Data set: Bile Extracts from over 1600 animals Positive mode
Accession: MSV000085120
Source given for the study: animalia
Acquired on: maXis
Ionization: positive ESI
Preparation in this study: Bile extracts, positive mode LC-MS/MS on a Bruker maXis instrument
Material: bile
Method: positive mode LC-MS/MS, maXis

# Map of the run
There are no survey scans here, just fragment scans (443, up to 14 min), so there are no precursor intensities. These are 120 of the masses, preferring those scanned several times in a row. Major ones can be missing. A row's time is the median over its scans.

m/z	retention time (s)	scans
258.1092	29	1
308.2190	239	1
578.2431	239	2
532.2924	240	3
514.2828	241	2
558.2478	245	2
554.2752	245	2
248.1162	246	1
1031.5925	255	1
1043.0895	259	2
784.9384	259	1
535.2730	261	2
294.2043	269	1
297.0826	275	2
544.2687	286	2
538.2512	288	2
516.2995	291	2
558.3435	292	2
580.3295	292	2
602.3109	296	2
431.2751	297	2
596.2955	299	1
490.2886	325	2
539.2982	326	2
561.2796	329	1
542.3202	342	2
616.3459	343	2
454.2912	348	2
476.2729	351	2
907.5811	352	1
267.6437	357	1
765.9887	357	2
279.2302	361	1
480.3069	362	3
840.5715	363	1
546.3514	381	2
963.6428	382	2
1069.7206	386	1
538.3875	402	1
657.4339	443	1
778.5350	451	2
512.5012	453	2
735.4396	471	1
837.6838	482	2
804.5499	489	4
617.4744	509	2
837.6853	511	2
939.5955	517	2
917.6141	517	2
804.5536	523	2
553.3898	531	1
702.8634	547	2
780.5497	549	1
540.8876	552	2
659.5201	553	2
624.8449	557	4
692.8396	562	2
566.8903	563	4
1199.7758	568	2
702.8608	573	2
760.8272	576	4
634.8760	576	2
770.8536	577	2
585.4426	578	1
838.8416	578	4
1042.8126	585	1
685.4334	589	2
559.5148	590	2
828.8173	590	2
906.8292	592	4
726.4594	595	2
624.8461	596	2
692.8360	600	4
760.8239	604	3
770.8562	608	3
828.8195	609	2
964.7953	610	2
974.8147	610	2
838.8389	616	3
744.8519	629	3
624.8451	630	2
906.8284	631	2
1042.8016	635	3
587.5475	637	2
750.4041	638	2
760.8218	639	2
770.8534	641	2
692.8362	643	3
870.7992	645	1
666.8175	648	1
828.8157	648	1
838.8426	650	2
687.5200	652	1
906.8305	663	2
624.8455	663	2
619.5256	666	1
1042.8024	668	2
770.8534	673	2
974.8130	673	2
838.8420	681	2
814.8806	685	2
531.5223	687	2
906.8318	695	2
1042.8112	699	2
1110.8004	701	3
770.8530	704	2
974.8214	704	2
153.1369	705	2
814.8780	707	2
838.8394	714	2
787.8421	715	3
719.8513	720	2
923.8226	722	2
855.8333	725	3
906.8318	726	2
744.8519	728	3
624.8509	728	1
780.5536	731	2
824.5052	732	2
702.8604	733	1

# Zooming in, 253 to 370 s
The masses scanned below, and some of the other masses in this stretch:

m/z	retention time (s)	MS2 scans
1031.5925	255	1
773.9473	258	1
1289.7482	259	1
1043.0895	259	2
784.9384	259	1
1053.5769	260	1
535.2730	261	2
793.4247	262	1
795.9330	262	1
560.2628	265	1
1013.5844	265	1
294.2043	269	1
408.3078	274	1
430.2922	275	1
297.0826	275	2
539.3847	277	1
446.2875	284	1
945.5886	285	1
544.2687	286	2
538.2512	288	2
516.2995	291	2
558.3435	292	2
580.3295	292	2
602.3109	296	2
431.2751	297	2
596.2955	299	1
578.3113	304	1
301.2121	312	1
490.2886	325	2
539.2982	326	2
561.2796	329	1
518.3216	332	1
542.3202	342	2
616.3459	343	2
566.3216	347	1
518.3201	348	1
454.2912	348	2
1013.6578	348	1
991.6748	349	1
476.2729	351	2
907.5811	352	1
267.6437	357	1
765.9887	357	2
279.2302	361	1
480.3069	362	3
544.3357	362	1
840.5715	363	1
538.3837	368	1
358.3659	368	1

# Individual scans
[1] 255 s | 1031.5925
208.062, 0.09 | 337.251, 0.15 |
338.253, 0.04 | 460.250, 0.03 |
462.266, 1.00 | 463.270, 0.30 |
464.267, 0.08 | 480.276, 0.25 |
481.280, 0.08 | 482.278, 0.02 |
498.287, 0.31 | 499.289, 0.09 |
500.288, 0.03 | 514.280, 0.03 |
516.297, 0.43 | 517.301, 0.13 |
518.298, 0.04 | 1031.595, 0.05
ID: The ion is C52H91N2O14S2+. Confidence 1.00. Likely class: Steroids and steroid derivatives.
Fragment ions: m/z 1031.595 precursor; m/z 208.062 C7H14NO4S+

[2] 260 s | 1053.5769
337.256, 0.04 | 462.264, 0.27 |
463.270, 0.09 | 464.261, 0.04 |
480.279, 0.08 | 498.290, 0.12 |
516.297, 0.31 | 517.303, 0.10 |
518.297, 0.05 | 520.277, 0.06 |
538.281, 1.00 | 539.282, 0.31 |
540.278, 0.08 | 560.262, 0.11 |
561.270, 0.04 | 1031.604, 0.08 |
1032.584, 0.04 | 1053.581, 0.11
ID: The ion is C52H90N2NaO14S2+. Much of the strong signal is not assigned to this ion.

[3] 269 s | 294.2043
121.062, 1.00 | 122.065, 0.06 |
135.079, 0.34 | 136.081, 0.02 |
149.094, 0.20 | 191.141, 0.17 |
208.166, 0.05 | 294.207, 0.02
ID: The ion is C17H28NO3+. A better scan would help confirm this. Much of the strong signal is not assigned to this ion.

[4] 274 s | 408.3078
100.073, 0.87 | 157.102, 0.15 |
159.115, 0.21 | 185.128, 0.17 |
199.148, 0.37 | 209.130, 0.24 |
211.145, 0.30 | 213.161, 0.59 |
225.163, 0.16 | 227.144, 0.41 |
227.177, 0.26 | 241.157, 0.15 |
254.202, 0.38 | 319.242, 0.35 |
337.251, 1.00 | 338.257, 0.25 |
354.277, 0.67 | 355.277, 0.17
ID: Tentative composition C24H42NO4+. A better scan would help confirm this.

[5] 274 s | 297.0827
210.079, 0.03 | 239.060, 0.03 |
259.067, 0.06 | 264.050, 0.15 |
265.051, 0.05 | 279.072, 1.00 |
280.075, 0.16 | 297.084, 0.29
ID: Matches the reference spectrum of Flunixin. Formula C14H11F3N2O2, ion [M+H]+, structure Cc1c(Nc2ncccc2C(=O)O)cccc1C(F)(F)F.
Fragment ions: m/z 297.084 precursor; m/z 279.072 C14H10F3N2O+ (H2O lost); m/z 239.060 C11H9F2N2O2+ (C3H3F lost)

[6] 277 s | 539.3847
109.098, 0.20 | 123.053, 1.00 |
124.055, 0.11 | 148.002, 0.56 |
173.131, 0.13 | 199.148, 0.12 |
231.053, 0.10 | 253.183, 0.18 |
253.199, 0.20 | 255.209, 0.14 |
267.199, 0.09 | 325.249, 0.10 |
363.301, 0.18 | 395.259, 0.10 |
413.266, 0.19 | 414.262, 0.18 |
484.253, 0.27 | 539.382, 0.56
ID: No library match. Formula: undetermined.

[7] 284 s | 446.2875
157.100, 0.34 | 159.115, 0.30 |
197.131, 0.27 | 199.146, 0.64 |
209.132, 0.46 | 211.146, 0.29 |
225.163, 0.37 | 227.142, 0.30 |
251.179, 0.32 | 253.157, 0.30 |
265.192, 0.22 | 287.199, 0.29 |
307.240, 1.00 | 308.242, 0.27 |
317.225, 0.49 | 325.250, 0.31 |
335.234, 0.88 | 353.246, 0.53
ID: Tentative composition C26H40NO5+. Confidence 0.54.
Fragment ions: m/z 353.246 C24H33O2+ (C2H7NO3 lost); m/z 335.234 C24H31O+; m/z 325.250 C23H33O+ (C3H7NO4 lost); m/z 317.225 C24H29+; m/z 307.240 C23H31+ (C3H9NO5 lost); m/z 287.199 C19H27O2+ (C7H13NO3 lost); m/z 265.192 C20H25+ (C6H15NO5 lost); m/z 253.157 C18H21O+ (C8H19NO4 lost); m/z 251.179 C19H23+ (C7H17NO5 lost); m/z 227.142 C16H19O+; m/z 225.163 C17H21+; m/z 211.146 C16H19+; m/z 209.132 C16H17+; m/z 199.146 C15H19+; m/z 197.131 C15H17+; m/z 159.115 C12H15+; m/z 157.100 C12H13+

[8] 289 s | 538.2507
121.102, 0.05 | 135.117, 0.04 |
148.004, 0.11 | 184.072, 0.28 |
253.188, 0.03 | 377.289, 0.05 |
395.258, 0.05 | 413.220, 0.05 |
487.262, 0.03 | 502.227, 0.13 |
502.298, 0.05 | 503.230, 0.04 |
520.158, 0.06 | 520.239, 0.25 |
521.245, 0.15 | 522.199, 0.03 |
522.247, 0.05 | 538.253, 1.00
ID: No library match. Tentative formulas, best first: C27H35F3N3O5+ 0.11. Precursor loses H2O to 520.239. Small ions: 135.117 C10H15+, 121.102 C9H13+.

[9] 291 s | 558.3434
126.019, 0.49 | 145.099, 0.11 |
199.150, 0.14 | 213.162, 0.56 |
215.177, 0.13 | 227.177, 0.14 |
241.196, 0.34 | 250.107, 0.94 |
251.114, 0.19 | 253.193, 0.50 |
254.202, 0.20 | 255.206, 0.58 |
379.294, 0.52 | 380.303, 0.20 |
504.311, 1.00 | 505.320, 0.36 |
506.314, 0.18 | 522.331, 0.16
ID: [M+H]+ of C29H51NO7S; a weak lead is CC(CCCC(C)C1CCC2C3C(O)CC4CC(O)CCC4(C)C3CC(O)C12C)C(=O)NCCS(=O)(=O)O or something close to it. Confidence 0.51.
Ranked candidates for C29H51NO7S [M+H]+: CC(CCCC(C)C1CCC2C3C(O)CC4CC(O)CCC4(C)C3CC(O)C12C)C(=O)NCCS(=O)(=O)O: 0.27; CC(CCCC(C)C1C(O)CC2C3C(O)CC4CC(O)CCC4(C)C3CCC21C)C(=O)NCCS(=O)(=O)O (in silico): 0.06; CC(CCCC(C)C1CCC2C3C(O)CC4CC(O)CC(O)C4(C)C3CCC12C)C(=O)NCCS(=O)(=O)O: 0.05; something else: 0.62
Fragment ions: m/z 505.320 C26H49O7S+ (C3H3N lost); m/z 504.311 C29H46NO4S+ (3 H2O lost); m/z 380.303 C19H42NO6+ (C10H10OS lost); m/z 253.193 C19H25+; m/z 250.107 C13H16NO4+; m/z 241.196 C18H25+; m/z 227.177 C17H23+; m/z 213.162 C16H21+; m/z 199.150 C12H23S+; m/z 126.019 C5H4NO3+

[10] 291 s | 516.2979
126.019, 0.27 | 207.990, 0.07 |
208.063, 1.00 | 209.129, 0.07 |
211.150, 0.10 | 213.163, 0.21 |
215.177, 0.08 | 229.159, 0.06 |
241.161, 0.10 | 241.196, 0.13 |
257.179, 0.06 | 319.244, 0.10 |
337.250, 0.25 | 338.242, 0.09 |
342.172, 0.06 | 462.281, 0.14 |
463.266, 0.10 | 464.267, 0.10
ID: C26H46NO7S+; most likely C26H45NO7S as [M+H]+. No structure assigned. Confidence 0.98.
Ranked candidates for C26H45NO7S [M+H]+: CC(CCC(=O)NCCS(=O)(=O)O)C1CCC2C3(O)CCC4CC(O)CCC4(C)C3CC(O)C12C: 0.10; Taurocholic acid, CC(CCC(=O)NCCS(=O)(=O)O)C1CCC2C3C(O)CC4CC(O)CCC4(C)C3CC(O)C12C: 0.05; CC(CCC(=O)NCCS(=O)(=O)O)C1C(O)CC2C3C(O)CC4CC(O)CCC4(C)C3CCC21C: 0.05; something else: 0.80
Fragment ions: m/z 464.267 C22H42NO7S+ (C4H4 lost); m/z 462.281 C26H40NO6+; m/z 342.172 C17H28NO4S+ (C9H18O3 lost); m/z 337.250 C24H33O+; m/z 241.161 C14H25OS+; m/z 229.159 C16H21O+; m/z 215.177 C16H23+; m/z 213.163 C16H21+; m/z 211.150 C13H23S+; m/z 208.063 C7H14NO4S+; m/z 207.990 C5H6NO6S+; m/z 126.019 C5H4NO3+

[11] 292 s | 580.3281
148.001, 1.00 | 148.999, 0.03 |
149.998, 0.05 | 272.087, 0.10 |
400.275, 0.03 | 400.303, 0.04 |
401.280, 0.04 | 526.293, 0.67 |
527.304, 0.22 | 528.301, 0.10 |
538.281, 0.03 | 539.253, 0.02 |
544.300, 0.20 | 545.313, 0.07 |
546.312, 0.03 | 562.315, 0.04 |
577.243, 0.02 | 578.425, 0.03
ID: Appears at about the same time as scan 9, and the two masses fit one molecule, C29H51NO7S, as [M+H]+ there and [M+Na]+ here. The ion is then C29H51NNaO7S+.
Fragment ions: m/z 562.315 C29H49NNaO6S+ (H2O lost); m/z 528.301 C27H46NO7S+ (C2H5Na lost); m/z 149.998 C5H5NNaOS+

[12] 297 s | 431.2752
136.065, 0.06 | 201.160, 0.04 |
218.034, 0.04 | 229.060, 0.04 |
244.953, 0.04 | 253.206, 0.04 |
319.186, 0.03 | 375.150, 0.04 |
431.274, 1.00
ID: Tentative composition C24H40NaO5+. A better scan would help confirm this.

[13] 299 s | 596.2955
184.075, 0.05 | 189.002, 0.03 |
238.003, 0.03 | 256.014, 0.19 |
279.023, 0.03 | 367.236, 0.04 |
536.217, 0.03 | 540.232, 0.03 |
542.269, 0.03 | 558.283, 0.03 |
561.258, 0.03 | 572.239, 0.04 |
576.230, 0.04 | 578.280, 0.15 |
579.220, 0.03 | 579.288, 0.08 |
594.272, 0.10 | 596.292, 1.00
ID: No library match. Formula: undetermined. Precursor loses H2O + NH3 to 561.258, 3 H2O to 542.269, C4H8 to 540.232.

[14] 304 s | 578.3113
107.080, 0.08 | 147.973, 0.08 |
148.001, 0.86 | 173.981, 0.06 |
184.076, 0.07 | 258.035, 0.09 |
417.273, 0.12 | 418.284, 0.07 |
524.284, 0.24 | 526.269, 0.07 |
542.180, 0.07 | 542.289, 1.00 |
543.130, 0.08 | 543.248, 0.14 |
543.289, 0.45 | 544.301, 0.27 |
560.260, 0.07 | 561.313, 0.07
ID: C29H49NNaO7S+; most likely C29H49NO7S as [M+Na]+. No structure assigned. Confidence 0.93.
Fragment ions: m/z 148.001 C5H3NNaO3+

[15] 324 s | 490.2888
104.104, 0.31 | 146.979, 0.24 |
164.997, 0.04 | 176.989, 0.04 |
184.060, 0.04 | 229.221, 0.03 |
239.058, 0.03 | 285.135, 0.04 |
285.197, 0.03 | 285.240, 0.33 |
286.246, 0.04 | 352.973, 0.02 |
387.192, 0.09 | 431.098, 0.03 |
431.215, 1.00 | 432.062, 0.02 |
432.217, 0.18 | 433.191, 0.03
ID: Tentatively the lipid LPC 14:0 (C22H46NO7P, [M+Na]+). Confidence 0.56.
Fragment ions: m/z 431.215 C19H37NaO7P+ (C3H9N lost); m/z 387.192 C17H33NaO6P+ (C5H13NO lost); m/z 285.240 C17H33O3+; m/z 184.060 C8H10NO4+

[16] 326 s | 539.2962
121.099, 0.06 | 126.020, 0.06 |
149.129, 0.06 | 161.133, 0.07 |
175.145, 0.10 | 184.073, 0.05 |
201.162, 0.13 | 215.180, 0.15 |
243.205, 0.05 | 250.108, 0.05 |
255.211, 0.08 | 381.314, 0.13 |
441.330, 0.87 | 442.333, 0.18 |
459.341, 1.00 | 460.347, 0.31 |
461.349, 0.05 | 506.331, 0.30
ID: C27H48NaO7S+; most likely C27H48O7S as [M+Na]+. No structure assigned. Confidence 0.79.
Fragment ions: m/z 459.341 C27H48NaO4+ (SO3 lost); m/z 441.330 C27H46NaO3+ (H2O4S lost); m/z 255.211 C19H27+; m/z 215.180 C16H23+; m/z 161.133 C12H17+

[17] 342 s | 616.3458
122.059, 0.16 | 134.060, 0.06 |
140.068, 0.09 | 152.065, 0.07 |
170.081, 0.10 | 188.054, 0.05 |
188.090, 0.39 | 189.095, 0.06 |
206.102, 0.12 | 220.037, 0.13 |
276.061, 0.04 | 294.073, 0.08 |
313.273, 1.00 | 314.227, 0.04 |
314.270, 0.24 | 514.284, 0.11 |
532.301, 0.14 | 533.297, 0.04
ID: C27H55NO12P+; most likely C27H54NO12P as [M+H]+. No structure assigned. Confidence 0.87.
Ranked candidates for C27H54NO12P [M+H]+: CCCCCCCCCCCCCCCC(=O)OCC(O)COP(=O)(O)OCCNCC1(O)OCC(O)C(O)C1O: 0.41; CCCCCCCCCCCCCCCC(=O)OC(CO)COP(=O)(O)OCCNCC1(O)OCC(O)C(O)C1O: 0.13; something else: 0.46
Fragment ions: m/z 532.301 C26H47NO8P+; m/z 314.270 C18H36NO3+; m/z 313.273 C19H37O3+; m/z 276.061 C10H15NO6P+; m/z 220.037 C7H11NO5P+; m/z 206.102 C8H16NO5+; m/z 188.090 C8H14NO4+; m/z 188.054 C7H10NO5+; m/z 170.081 C8H12NO3+; m/z 134.060 C8H8NO+; m/z 122.059 C7H8NO+

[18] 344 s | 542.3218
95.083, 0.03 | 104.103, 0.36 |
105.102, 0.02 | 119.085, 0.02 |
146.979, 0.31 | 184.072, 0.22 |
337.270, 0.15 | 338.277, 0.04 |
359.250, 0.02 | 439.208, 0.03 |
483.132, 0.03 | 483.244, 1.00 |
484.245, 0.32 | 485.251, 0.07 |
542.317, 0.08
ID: C26H50NNaO7P+; most likely C26H50NO7P as [M+Na]+. No structure assigned. Confidence 0.98.
Fragment ions: m/z 542.317 precursor; m/z 483.244 C23H41NaO7P+ (C3H9N lost)

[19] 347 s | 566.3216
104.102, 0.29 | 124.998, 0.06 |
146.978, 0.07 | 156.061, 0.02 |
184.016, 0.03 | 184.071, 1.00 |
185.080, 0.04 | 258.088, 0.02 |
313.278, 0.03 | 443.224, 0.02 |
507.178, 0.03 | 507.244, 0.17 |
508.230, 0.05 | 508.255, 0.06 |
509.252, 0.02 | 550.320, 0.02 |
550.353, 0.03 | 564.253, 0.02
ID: The ion is C28H50NNaO7P+. Confidence 1.00.
Fragment ions: m/z 507.244 C25H41NaO7P+ (C3H9N lost)

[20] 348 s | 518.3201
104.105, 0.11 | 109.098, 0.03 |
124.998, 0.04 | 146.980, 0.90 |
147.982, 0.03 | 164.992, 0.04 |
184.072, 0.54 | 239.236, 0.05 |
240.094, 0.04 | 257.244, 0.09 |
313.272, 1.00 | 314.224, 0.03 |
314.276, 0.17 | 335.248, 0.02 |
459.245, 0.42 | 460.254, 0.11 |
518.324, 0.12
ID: Tentatively the lipid LPC 16:0 (C24H50NO7P, [M+Na]+). Confidence 0.61.
Fragment ions: m/z 518.324 precursor; m/z 459.245 C21H41NaO7P+ (C3H9N lost); m/z 313.272 C19H37O3+; m/z 239.236 C16H31O+; m/z 164.992 C2H7NaO5P+

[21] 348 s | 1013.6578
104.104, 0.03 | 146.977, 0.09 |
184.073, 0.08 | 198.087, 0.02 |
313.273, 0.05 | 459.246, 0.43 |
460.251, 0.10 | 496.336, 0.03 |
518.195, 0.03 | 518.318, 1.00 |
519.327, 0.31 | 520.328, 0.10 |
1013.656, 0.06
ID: Elutes with scan 20, and together they fit one molecule, C24H50NO7P, as [M+Na]+ there and [2M+Na]+ here. That would make the ion C48H100N2NaO14P2+.

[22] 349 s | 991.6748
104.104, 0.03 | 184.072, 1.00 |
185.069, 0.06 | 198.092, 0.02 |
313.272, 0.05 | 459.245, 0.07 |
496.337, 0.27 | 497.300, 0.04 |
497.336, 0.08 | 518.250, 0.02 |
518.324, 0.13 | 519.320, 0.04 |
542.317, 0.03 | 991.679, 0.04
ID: Elutes with scan 20, and the two masses fit one molecule, C24H50NO7P, as [M+Na]+ there and [2M+H]+ here. The ion is then C48H101N2O14P2+.
Fragment ions: m/z 991.679 precursor; m/z 313.272 C19H37O3+; m/z 184.072 C5H15NO4P+

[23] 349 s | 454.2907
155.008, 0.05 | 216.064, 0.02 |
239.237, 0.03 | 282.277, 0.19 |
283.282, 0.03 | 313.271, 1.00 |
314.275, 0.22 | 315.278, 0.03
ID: lysophosphatidylethanolamine; LPE 16:0; C21H44NO7P; [M+H]+. The spectrum gives chain length, not branching or attachment site.
Fragment ions: m/z 313.271 C19H37O3+ (C2H8NO4P lost); m/z 282.277 C18H36NO+ (C3H9O6P lost)

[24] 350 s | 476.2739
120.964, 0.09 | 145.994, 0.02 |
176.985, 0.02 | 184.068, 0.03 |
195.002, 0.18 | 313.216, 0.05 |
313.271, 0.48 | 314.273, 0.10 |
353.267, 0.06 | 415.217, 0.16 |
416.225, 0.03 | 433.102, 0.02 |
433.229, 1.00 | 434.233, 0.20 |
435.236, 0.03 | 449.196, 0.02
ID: Appears at about the same time as scan 23, and the two masses fit one molecule, C21H44NO7P, as [M+H]+ there and [M+Na]+ here. C21H44NO7P, [M+Na]+: LPE 16:0 or an isomer (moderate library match).
Fragment ions: m/z 433.229 C19H39NaO7P+ (C2H5N lost); m/z 415.217 C19H37NaO6P+ (C2H7NO lost); m/z 353.267 C19H38NaO4+ (C2H6NO3P lost); m/z 313.271 C19H37O3+ (C2H7NNaO4P lost); m/z 195.002 C3H9NaO6P+

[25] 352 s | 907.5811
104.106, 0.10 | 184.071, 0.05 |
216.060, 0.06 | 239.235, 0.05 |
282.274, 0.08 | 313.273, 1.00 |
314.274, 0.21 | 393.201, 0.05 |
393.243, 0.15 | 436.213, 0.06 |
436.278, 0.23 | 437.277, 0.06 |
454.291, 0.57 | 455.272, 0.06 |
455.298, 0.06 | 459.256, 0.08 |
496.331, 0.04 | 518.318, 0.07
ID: Appears at about the same time as scan 23, and together they fit one molecule, C21H44NO7P, as [M+H]+ there and [2M+H]+ here. That would make the ion C42H89N2O14P2+.
Fragment ions: m/z 313.273 C19H37O3+; m/z 239.235 C16H31O+; m/z 184.071 C5H15NO4P+; m/z 104.106 C5H14NO+

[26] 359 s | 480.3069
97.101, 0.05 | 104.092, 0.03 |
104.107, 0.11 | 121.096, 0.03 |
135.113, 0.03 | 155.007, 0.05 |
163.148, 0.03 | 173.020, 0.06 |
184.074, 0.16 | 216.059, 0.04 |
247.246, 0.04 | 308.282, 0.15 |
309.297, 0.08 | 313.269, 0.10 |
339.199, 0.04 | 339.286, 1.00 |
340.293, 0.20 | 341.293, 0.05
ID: The ion is C23H47NO7P+. Confidence 1.00. Likely class: Glycerophospholipids.
Fragment ions: m/z 339.286 C21H39O3+ (C2H8NO4P lost); m/z 173.020 C3H10O6P+; m/z 104.107 C5H14NO+; m/z 97.101 C7H13+

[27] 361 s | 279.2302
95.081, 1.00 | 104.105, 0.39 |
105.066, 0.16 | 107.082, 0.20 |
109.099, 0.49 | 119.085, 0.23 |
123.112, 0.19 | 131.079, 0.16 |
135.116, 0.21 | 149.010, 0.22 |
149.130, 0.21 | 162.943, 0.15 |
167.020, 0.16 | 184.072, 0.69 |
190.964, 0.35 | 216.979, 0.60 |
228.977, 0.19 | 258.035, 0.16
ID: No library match. Formula: undetermined. Small ions: 119.085 C9H11+.

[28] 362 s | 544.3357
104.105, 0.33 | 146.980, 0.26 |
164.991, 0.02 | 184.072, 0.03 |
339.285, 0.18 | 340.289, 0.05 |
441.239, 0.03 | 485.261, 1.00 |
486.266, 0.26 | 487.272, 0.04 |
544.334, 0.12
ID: C26H52NNaO7P+; most likely C26H52NO7P as [M+Na]+. No structure assigned. Confidence 0.98.
Fragment ions: m/z 544.334 precursor; m/z 485.261 C23H43NaO7P+ (C3H9N lost); m/z 339.285 C19H40NaO3+

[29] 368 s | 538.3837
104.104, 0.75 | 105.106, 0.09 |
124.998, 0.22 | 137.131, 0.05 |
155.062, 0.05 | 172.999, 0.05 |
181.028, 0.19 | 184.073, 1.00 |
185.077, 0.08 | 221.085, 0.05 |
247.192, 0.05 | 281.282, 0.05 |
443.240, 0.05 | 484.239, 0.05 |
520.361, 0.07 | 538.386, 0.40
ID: Tentatively the lipid LPC 19:0 (C27H56NO7P, [M+H]+). Confidence 0.54.
Fragment ions: m/z 538.386 precursor; m/z 281.282 C19H37O+; m/z 247.192 C13H27O4+; m/z 184.073 C5H15NO4P+; m/z 172.999 C6H6O4P+; m/z 124.998 C2H6O4P+

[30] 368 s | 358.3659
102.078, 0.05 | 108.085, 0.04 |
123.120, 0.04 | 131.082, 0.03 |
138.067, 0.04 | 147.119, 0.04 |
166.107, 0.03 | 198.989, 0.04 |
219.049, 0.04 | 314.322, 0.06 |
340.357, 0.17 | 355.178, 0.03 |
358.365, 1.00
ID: Tentative composition C22H48NO2+.

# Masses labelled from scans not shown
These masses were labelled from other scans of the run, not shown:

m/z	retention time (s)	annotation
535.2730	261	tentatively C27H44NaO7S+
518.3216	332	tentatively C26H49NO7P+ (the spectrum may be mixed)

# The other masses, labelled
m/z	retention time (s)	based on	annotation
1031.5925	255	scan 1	C52H91N2O14S2+
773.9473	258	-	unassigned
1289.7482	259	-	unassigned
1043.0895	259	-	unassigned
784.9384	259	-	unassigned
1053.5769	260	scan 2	probably C52H90N2NaO14S2+ (the spectrum may be mixed)
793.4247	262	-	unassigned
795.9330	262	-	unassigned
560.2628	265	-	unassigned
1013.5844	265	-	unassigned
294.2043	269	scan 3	probably C17H28NO3+ (the spectrum may be mixed)
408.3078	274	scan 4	tentatively C24H42NO4+
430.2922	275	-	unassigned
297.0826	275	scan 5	putatively Flunixin, C14H11F3N2O2 [M+H]+
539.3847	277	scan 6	unassigned
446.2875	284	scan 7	tentatively C26H40NO5+
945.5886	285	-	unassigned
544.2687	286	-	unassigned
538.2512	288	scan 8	unassigned
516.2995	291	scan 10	probably C26H45NO7S [M+H]+
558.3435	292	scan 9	tentatively CC(CCCC(C)C1CCC2C3C(O)CC4CC(O)CCC4(C)C3CC(O)C12C)C(=O)NCCS(=O)(=O)O or an isomer, C29H51NO7S [M+H]+
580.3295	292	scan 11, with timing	probably [M+Na]+ of the molecule that gives 558.3435 (C29H51NO7S)
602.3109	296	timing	probably [M+2Na-H]+ of the molecule that gives 558.3435 (C29H51NO7S)
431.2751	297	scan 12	tentatively C24H40NaO5+
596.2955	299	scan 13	unassigned
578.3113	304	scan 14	probably C29H49NO7S [M+Na]+
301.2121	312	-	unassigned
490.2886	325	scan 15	tentatively LPC 14:0, C22H46NO7P [M+Na]+
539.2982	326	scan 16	probably C27H48O7S [M+Na]+
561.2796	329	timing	probably [M+2Na-H]+ of the molecule that gives 539.2982 (C27H48O7S)
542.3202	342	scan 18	probably C26H50NO7P [M+Na]+
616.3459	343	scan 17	probably C27H54NO12P [M+H]+
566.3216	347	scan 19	C28H50NNaO7P+
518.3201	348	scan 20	tentatively LPC 16:0, C24H50NO7P [M+Na]+
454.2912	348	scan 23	LPE 16:0, C21H44NO7P [M+H]+
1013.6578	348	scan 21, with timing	probably [2M+Na]+ of the molecule that gives 518.3201 (tentatively LPC 16:0)
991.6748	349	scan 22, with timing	probably [2M+H]+ of the molecule that gives 518.3201 (tentatively LPC 16:0)
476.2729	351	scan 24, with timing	probably [M+Na]+ of the molecule that gives 454.2912 (LPE 16:0)
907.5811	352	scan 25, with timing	probably [2M+H]+ of the molecule that gives 454.2912 (LPE 16:0)
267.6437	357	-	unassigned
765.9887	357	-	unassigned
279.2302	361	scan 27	unassigned
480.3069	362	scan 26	C23H47NO7P+
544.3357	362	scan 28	probably C26H52NO7P [M+Na]+
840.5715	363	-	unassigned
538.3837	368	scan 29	tentatively LPC 19:0, C27H56NO7P [M+H]+
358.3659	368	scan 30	tentatively C22H48NO2+

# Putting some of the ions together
- At 292 s, 3 masses probably come from one molecule, tentatively CC(CCCC(C)C1CCC2C3C(O)CC4CC(O)CCC4(C)C3CC(O)C12C)C(=O)NCCS(=O)(=O)O or an isomer (C29H51NO7S): 558.3435 [M+H]+, 580.3295 [M+Na]+ and 602.3109 [M+2Na-H]+.
- At 326 s, 2 masses probably come from one molecule, C27H48O7S: 539.2982 [M+Na]+ and 561.2796 [M+2Na-H]+.
- At 348 s, 3 masses probably come from one molecule, tentatively LPC 16:0 (C24H50NO7P): 518.3201 [M+Na]+, 991.6748 [2M+H]+ and 1013.6578 [2M+Na]+.
- At 348 s, 3 masses probably come from one molecule, LPE 16:0 (C21H44NO7P): 454.2912 [M+H]+, 476.2729 [M+Na]+ and 907.5811 [2M+H]+.